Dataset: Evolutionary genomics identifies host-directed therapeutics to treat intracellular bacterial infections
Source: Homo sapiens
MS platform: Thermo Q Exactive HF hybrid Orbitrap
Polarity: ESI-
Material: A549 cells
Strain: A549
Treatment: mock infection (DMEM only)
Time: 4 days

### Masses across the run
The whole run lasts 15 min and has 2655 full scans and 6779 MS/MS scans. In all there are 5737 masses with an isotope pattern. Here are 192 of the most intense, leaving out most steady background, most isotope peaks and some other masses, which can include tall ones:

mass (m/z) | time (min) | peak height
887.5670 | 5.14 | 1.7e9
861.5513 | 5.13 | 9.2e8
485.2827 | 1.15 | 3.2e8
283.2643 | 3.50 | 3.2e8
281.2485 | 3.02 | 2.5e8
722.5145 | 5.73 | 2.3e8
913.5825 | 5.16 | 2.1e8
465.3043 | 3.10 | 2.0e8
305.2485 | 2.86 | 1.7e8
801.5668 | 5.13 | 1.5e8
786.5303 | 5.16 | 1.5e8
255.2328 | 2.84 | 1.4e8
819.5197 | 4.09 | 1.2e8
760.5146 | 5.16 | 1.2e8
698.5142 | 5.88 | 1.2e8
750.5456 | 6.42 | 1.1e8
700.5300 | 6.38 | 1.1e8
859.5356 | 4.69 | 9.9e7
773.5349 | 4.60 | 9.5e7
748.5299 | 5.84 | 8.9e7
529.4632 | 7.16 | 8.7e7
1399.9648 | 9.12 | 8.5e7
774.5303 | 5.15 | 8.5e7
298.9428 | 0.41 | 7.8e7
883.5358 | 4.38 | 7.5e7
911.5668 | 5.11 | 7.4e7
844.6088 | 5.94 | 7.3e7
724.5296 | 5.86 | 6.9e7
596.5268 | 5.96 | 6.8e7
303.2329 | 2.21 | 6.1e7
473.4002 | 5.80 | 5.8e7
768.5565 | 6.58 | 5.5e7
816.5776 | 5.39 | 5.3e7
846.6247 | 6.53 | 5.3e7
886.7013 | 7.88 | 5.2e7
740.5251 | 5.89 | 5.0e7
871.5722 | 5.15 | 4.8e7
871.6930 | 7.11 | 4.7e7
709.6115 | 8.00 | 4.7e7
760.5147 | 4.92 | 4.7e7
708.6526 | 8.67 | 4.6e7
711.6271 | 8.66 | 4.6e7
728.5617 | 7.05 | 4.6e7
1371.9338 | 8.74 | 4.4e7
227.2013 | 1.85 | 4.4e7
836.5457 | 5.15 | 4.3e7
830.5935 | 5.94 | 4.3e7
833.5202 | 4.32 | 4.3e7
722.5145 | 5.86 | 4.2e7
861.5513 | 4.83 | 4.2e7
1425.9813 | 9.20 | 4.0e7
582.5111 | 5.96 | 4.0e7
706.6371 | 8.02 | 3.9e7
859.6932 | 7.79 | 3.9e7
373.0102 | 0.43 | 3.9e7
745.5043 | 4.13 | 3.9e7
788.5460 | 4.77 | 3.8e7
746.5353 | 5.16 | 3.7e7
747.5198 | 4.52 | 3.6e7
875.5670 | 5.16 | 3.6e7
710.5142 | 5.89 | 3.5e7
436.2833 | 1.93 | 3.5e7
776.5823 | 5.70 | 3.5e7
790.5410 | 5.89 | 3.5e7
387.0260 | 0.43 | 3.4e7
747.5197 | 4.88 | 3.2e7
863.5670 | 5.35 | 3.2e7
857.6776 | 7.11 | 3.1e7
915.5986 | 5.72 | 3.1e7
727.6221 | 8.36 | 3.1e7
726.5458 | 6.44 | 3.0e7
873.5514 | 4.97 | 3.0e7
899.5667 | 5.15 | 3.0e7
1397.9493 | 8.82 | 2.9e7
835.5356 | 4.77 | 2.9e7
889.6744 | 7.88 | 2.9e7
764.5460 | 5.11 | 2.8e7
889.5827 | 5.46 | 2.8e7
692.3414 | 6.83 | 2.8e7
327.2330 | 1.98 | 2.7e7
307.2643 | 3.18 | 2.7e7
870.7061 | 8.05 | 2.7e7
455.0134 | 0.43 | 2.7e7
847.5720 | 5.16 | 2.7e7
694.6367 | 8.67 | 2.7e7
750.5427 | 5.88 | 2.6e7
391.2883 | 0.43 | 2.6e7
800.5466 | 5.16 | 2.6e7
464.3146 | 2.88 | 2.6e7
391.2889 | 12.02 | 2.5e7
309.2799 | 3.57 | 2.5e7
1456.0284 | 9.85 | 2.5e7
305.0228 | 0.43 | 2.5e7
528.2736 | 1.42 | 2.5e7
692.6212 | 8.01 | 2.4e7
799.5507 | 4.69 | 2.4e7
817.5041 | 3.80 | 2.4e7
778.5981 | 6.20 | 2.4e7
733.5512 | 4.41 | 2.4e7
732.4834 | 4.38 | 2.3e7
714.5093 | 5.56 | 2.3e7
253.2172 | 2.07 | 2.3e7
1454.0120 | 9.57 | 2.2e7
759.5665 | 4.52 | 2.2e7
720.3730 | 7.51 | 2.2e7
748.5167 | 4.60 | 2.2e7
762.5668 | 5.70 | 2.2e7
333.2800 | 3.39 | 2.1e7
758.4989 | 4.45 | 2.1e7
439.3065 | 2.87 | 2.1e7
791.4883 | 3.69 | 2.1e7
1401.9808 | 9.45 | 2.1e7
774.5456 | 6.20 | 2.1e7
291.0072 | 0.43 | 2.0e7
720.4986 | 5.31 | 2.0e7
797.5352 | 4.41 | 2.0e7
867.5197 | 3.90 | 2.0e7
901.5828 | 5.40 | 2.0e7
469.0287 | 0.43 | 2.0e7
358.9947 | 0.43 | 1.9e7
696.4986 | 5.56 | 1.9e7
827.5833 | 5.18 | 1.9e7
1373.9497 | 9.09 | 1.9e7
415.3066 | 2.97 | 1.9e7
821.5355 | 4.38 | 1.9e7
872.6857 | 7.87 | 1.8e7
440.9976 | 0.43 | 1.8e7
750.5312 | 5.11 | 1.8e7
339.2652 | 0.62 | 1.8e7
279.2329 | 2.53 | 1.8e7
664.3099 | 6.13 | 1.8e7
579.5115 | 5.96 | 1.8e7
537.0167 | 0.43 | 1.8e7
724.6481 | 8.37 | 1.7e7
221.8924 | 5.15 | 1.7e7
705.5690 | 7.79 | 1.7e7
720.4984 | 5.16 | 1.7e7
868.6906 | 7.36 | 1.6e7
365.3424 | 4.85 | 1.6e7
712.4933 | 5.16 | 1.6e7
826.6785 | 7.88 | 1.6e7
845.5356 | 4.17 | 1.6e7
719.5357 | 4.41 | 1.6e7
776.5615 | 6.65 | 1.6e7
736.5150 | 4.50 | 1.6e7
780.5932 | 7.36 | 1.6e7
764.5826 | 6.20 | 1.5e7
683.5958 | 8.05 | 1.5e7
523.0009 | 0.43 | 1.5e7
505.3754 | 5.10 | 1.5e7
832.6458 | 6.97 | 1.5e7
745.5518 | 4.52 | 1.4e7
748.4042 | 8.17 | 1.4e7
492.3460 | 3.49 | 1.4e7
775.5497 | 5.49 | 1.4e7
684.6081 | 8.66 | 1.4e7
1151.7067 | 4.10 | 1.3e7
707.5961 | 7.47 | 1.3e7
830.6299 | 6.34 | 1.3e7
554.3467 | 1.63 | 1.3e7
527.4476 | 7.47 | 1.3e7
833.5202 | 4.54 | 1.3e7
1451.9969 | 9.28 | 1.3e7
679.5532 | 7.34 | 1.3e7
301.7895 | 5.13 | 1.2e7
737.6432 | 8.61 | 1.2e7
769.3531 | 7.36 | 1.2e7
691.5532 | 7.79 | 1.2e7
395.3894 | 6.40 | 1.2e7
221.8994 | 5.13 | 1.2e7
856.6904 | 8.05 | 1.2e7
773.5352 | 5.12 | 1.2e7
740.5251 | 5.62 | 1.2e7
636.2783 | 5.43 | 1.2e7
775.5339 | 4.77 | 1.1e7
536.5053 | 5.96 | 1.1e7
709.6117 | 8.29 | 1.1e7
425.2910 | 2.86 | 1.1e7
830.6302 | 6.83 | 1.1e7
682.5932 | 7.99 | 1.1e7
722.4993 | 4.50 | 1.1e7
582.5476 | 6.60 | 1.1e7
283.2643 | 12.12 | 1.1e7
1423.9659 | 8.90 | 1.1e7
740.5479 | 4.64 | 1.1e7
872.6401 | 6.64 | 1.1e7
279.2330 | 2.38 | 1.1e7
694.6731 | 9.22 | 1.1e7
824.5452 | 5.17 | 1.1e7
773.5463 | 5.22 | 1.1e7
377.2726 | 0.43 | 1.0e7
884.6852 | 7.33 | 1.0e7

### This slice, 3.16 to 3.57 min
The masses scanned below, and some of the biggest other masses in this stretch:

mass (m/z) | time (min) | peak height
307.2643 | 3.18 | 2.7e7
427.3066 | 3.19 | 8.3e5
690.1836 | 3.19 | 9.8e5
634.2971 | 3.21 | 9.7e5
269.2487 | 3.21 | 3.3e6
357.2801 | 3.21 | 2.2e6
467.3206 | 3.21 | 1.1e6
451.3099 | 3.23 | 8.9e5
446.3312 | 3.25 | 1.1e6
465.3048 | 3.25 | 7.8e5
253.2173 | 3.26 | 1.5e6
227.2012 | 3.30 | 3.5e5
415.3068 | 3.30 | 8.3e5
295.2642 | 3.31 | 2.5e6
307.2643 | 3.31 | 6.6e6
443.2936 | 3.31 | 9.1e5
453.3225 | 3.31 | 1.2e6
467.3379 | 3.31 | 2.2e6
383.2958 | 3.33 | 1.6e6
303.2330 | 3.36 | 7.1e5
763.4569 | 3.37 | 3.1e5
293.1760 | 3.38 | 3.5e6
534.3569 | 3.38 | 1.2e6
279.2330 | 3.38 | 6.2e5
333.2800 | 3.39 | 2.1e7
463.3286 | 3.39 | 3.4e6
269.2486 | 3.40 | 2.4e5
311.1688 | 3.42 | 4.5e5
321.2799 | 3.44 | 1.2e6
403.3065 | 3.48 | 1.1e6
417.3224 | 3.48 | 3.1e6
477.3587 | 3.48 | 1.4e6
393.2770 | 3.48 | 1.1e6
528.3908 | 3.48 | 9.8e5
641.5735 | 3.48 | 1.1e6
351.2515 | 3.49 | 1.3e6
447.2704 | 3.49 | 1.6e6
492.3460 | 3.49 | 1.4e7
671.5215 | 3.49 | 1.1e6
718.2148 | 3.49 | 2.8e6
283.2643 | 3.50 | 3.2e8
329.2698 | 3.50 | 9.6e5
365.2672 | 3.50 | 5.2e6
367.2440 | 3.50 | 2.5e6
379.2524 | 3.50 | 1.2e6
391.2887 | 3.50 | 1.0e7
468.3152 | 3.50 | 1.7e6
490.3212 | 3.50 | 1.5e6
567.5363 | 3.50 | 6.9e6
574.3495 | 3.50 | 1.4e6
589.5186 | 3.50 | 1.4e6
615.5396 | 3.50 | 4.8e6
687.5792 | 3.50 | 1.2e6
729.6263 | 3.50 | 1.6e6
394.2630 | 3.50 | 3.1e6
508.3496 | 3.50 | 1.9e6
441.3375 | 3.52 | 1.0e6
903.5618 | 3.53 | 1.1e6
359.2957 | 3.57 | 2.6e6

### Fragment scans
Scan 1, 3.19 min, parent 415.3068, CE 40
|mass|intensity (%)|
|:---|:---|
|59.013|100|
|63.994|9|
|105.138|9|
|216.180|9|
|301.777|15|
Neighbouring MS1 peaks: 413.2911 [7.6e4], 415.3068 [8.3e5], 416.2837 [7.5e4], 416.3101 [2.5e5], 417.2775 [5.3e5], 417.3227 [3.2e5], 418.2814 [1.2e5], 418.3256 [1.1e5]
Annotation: Ion formula probably C23H43O6-. A better scan would help confirm this.

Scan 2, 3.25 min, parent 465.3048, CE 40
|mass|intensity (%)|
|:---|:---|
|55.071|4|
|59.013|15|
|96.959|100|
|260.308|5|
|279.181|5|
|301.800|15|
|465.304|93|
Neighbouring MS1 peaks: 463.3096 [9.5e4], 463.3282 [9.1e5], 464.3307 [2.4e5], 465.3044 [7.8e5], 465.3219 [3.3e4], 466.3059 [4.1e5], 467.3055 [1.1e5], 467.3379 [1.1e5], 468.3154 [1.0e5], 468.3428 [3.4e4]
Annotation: Ion formula C27H45O4S-; adduct and structure open. A better scan would help confirm this.

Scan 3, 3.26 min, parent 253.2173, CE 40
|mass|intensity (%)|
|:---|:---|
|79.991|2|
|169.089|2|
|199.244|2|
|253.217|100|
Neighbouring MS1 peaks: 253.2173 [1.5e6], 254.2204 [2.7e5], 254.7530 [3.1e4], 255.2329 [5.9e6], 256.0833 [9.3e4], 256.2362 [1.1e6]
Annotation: Ion formula probably C16H29O2-. A better scan would help confirm this.

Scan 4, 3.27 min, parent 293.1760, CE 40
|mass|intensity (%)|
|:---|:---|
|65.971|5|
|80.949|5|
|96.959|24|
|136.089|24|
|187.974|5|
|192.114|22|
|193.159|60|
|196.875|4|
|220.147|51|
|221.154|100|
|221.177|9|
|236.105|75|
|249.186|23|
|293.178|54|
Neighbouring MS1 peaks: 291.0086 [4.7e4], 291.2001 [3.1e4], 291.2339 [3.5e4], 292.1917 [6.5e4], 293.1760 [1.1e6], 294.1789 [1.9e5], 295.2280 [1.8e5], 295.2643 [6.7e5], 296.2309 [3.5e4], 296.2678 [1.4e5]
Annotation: Neutral losses: CO2 to 249.186. Ranked ion formulas (unconfirmed): C17H25O4- 0.91. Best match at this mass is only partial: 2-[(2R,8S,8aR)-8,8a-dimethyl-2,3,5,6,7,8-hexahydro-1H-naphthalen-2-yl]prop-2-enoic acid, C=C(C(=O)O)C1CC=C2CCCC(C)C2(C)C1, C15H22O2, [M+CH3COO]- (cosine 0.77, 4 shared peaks).

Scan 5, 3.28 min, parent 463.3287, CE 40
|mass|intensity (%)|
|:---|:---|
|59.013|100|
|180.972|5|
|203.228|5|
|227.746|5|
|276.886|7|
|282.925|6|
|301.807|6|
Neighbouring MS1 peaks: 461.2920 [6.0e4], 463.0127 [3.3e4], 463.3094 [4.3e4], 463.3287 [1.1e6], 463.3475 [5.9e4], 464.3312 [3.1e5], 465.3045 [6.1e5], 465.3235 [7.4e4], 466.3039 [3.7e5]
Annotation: Ion formula probably C24H47O8-. A better scan would help confirm this.

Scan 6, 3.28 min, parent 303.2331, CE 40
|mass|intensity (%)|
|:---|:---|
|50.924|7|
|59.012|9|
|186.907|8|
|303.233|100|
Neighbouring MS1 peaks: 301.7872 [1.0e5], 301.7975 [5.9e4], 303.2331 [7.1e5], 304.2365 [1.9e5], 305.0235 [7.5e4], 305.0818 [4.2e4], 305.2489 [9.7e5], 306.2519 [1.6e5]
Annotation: Ion formula probably C20H31O2-.

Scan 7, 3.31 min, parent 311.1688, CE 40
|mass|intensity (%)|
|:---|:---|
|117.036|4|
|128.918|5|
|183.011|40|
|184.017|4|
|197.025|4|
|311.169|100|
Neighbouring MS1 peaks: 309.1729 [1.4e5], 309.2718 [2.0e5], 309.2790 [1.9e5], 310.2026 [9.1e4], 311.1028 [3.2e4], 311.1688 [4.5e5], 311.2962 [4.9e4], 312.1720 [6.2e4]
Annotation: Ion C17H27O3S-, likely [M-H]- of C17H28O3S; structure open. Confidence 0.93. Class: Benzene and substituted derivatives.
Candidates for C17H28O3S [M-H]-, with the chance of each:
- 4-undecylbenzenesulfonic acid, CCCCCCCCCCCc1ccc(S(=O)(=O)O)cc1: 0.42
- 4-undecan-3-ylbenzenesulfonic acid, CCCCCCCCC(CC)c1ccc(S(=O)(=O)O)cc1: 0.04
- C11-LAS, CCCCCCC(CCCC)c1ccc(S(=O)(=O)O)cc1: 0.03
- other: 0.51

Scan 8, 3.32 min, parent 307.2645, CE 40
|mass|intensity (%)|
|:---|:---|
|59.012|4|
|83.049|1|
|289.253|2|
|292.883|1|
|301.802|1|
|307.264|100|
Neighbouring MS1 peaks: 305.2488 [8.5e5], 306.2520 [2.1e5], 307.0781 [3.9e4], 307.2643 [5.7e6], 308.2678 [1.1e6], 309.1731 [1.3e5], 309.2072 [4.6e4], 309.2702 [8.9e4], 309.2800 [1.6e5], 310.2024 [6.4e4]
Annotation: Neutral losses: H2O to 289.253. Ion formula C20H35O2-; adduct and structure open.

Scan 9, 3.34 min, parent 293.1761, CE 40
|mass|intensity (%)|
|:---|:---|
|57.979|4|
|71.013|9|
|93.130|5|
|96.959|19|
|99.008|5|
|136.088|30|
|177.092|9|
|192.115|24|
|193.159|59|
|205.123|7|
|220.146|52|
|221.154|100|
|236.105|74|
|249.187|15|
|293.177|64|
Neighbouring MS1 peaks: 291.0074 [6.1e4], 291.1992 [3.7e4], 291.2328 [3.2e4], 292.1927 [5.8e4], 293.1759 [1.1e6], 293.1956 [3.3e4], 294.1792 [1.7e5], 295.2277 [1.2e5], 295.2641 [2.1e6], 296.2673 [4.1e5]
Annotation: Assigned product ions: 221.154 C14H21O2-, 193.159 C13H21O-. Level 4: C17H25O4-.

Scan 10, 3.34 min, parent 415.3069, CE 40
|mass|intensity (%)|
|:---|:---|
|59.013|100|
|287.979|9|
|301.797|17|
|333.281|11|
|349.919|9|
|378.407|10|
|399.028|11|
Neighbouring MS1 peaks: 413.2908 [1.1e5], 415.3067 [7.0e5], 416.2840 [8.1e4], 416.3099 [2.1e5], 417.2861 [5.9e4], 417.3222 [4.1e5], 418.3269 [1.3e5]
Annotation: Ion formula probably C23H43O6-.

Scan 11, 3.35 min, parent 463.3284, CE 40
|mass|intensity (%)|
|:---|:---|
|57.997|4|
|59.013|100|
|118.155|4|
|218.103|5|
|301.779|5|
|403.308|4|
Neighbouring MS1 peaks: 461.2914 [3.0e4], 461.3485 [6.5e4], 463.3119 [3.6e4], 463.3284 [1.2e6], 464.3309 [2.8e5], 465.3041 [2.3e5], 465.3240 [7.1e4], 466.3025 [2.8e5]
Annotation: Ion formula probably C24H47O8-. A better scan would help confirm this.

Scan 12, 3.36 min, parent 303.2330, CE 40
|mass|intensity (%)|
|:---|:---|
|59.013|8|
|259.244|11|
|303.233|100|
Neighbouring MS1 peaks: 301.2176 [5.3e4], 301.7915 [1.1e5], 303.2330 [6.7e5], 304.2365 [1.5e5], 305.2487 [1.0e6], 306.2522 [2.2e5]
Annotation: Ion formula C20H31O2-; adduct and structure open. A better scan would help confirm this.

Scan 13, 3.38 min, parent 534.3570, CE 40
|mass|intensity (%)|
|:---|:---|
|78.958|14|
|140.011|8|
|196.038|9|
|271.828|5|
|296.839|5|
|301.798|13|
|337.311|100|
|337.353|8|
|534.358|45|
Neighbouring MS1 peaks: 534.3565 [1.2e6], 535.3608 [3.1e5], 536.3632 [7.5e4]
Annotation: Assigned ions: 337.311 C22H41O2-, 78.958 O3P-. LPE 22:1, C27H54NO7P, [M-H]-; lysophosphatidylethanolamine by its class-specific fragments.

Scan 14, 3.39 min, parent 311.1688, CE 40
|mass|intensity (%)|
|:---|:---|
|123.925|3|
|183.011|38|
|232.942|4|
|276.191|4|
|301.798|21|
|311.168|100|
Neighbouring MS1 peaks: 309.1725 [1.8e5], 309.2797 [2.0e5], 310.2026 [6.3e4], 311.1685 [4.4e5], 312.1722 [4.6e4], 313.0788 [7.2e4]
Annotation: Ion formula probably C17H27O3S-. Confidence 0.53.
Candidates for C17H28O3S [M-H]-, with the chance of each:
- C11-LAS, CCCCCCC(CCCC)c1ccc(S(=O)(=O)O)cc1: 0.25
- 4-undecan-3-ylbenzenesulfonic acid, CCCCCCCCC(CC)c1ccc(S(=O)(=O)O)cc1: 0.03
- other: 0.72

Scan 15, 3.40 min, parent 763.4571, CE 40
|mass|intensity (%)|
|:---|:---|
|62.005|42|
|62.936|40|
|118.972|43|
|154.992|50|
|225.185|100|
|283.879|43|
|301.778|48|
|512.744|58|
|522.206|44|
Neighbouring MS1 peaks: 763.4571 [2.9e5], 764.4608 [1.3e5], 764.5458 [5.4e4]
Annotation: Ion formula probably C42H68O10P-.

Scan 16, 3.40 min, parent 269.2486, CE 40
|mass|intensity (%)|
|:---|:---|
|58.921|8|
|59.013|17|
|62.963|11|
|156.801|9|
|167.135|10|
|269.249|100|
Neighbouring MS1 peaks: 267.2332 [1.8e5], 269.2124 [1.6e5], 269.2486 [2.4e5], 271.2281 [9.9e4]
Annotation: Ion formula probably C17H33O2-. A better scan would help confirm this.

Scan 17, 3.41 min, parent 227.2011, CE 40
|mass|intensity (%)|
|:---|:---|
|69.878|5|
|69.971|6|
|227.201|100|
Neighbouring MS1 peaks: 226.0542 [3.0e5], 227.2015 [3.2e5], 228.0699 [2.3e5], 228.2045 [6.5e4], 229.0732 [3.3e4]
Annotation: Ion formula C14H27O2-; adduct and structure open. Possibly formed in the source.

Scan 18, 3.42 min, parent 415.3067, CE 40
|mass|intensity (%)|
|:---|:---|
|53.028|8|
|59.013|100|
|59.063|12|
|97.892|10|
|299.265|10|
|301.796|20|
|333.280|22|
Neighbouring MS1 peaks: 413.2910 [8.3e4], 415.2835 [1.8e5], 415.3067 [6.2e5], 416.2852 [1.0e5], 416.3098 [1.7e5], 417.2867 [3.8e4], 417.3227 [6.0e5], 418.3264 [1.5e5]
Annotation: Ion formula probably C23H43O6-. A better scan would help confirm this.

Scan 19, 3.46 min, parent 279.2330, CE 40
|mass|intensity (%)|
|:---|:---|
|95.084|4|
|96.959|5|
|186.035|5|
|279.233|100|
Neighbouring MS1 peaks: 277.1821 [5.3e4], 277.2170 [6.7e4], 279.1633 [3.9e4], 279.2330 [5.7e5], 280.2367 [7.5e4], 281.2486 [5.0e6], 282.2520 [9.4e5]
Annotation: Ion formula probably C18H31O2-.

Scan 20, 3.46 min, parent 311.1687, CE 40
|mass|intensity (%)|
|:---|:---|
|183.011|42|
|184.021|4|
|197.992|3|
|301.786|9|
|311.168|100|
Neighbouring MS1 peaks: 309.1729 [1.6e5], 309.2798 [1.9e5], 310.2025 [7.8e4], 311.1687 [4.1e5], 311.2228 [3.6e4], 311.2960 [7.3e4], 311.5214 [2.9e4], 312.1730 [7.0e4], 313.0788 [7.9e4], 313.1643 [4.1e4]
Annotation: Ion formula probably C17H27O3S-. Confidence 0.64.
Candidates for C17H28O3S [M-H]-, with the chance of each:
- 4-undecan-3-ylbenzenesulfonic acid, CCCCCCCCC(CC)c1ccc(S(=O)(=O)O)cc1: 0.24
- 4-undecylbenzenesulfonic acid, CCCCCCCCCCCc1ccc(S(=O)(=O)O)cc1: 0.06
- other: 0.70

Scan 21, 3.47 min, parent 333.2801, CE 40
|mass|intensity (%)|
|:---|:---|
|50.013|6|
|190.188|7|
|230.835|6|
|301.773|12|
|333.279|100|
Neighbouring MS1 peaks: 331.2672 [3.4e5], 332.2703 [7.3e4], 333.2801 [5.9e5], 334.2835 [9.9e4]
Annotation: Ion formula probably C22H37O2-.

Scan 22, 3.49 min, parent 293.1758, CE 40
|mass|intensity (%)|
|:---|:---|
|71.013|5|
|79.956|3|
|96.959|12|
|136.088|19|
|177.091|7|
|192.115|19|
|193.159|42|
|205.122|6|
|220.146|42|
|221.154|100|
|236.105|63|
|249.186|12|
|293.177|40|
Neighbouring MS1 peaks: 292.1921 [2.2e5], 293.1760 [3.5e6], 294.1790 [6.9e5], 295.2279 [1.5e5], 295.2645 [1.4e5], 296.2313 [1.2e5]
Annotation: Precursor ion composition C17H25O4-; no structure assigned.

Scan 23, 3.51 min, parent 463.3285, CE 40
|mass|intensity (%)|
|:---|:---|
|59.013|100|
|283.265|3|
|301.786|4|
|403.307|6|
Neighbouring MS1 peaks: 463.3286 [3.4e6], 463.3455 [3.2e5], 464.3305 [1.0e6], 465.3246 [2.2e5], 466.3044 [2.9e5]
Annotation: Ion formula probably C24H47O8-. A better scan would help confirm this.

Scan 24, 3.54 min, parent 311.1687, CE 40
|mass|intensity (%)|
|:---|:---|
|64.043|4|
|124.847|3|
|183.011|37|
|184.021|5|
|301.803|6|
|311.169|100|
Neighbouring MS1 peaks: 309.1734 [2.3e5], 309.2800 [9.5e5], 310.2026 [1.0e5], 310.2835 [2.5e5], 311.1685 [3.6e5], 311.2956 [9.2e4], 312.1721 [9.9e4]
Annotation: Ion C17H27O3S-, likely [M-H]- of C17H28O3S; structure open. Confidence 0.73.
Candidates for C17H28O3S [M-H]-, with the chance of each:
- 4-undecan-3-ylbenzenesulfonic acid, CCCCCCCCC(CC)c1ccc(S(=O)(=O)O)cc1: 0.27
- C11-LAS, CCCCCCC(CCCC)c1ccc(S(=O)(=O)O)cc1: 0.10
- 4-undecylbenzenesulfonic acid, CCCCCCCCCCCc1ccc(S(=O)(=O)O)cc1: 0.06
- other: 0.57

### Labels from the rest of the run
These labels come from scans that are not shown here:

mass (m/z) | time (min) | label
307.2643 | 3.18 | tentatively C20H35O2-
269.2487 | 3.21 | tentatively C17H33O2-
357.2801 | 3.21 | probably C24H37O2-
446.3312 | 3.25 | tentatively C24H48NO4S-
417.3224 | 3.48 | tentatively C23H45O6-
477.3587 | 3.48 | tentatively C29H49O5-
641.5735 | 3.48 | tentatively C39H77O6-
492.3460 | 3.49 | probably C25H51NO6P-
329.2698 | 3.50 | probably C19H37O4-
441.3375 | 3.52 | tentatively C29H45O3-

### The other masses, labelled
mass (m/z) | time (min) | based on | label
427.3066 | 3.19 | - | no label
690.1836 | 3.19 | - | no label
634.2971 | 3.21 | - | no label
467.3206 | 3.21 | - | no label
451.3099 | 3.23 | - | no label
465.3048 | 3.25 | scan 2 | probably C27H45O4S-
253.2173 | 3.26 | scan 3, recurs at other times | tentatively C16H29O2- (perhaps background, or a peak's tail)
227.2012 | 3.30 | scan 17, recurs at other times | probably C14H27O2- (perhaps background, or a peak's tail)
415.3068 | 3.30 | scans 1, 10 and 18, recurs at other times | tentatively C23H43O6- (perhaps background, or a peak's tail)
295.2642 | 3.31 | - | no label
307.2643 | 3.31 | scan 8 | probably C20H35O2-
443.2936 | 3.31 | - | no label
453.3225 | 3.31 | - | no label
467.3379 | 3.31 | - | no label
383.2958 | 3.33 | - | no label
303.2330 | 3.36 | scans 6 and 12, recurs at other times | tentatively C20H31O2- (perhaps background, or a peak's tail)
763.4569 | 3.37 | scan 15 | tentatively C42H68O10P-
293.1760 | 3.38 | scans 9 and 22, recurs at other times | C17H25O4- (perhaps background, or a peak's tail)
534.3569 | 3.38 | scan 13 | LPE 22:1, C27H54NO7P [M-H]-
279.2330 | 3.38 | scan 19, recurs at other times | tentatively C18H31O2- (perhaps background, or a peak's tail)
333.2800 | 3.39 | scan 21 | tentatively C22H37O2-
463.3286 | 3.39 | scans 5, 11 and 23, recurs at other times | tentatively C24H47O8- (perhaps background, or a peak's tail)
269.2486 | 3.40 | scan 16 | tentatively C17H33O2-
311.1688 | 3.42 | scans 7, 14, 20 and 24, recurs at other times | probably C17H28O3S [M-H]- (perhaps background, or a peak's tail)
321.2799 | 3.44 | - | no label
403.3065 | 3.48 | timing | probably [M+HCOO]- of the molecule that gives 417.3224 (tentatively C21H42O4)
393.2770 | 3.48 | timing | probably [M+Cl]- of the molecule that gives 417.3224 (tentatively C21H42O4)
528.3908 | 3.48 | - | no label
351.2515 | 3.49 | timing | probably [M-H+HCOONa]- of the molecule that gives 329.2698 (C18H36O2)
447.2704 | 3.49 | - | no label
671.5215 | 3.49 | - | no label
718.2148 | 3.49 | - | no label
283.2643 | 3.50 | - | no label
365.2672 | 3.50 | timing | probably [M-H+CH3COONa]- of the molecule that gives 329.2698 (C18H36O2)
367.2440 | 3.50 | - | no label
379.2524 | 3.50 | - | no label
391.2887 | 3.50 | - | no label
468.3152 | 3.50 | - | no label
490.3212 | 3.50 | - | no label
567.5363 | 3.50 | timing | probably [2M-H]- of the molecule that gives 329.2698 (C18H36O2)
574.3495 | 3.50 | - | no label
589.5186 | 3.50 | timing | probably [2M+Na-2H]- of the molecule that gives 329.2698 (C18H36O2)
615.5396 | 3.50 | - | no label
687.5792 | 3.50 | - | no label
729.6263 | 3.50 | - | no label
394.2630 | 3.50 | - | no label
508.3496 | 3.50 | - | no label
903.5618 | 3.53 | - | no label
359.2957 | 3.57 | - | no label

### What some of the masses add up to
- At 3.48 min, 3 masses probably come from one molecule, C21H42O4: 417.3224 [M+CH3COO]-, 403.3065 [M+HCOO]- and 393.2770 [M+Cl]-.
- At 3.50 min, 5 masses probably come from one molecule, C18H36O2: 329.2698 [M+HCOO]-, 351.2515 [M-H+HCOONa]-, 365.2672 [M-H+CH3COONa]-, 567.5363 [2M-H]- and 589.5186 [2M+Na-2H]-.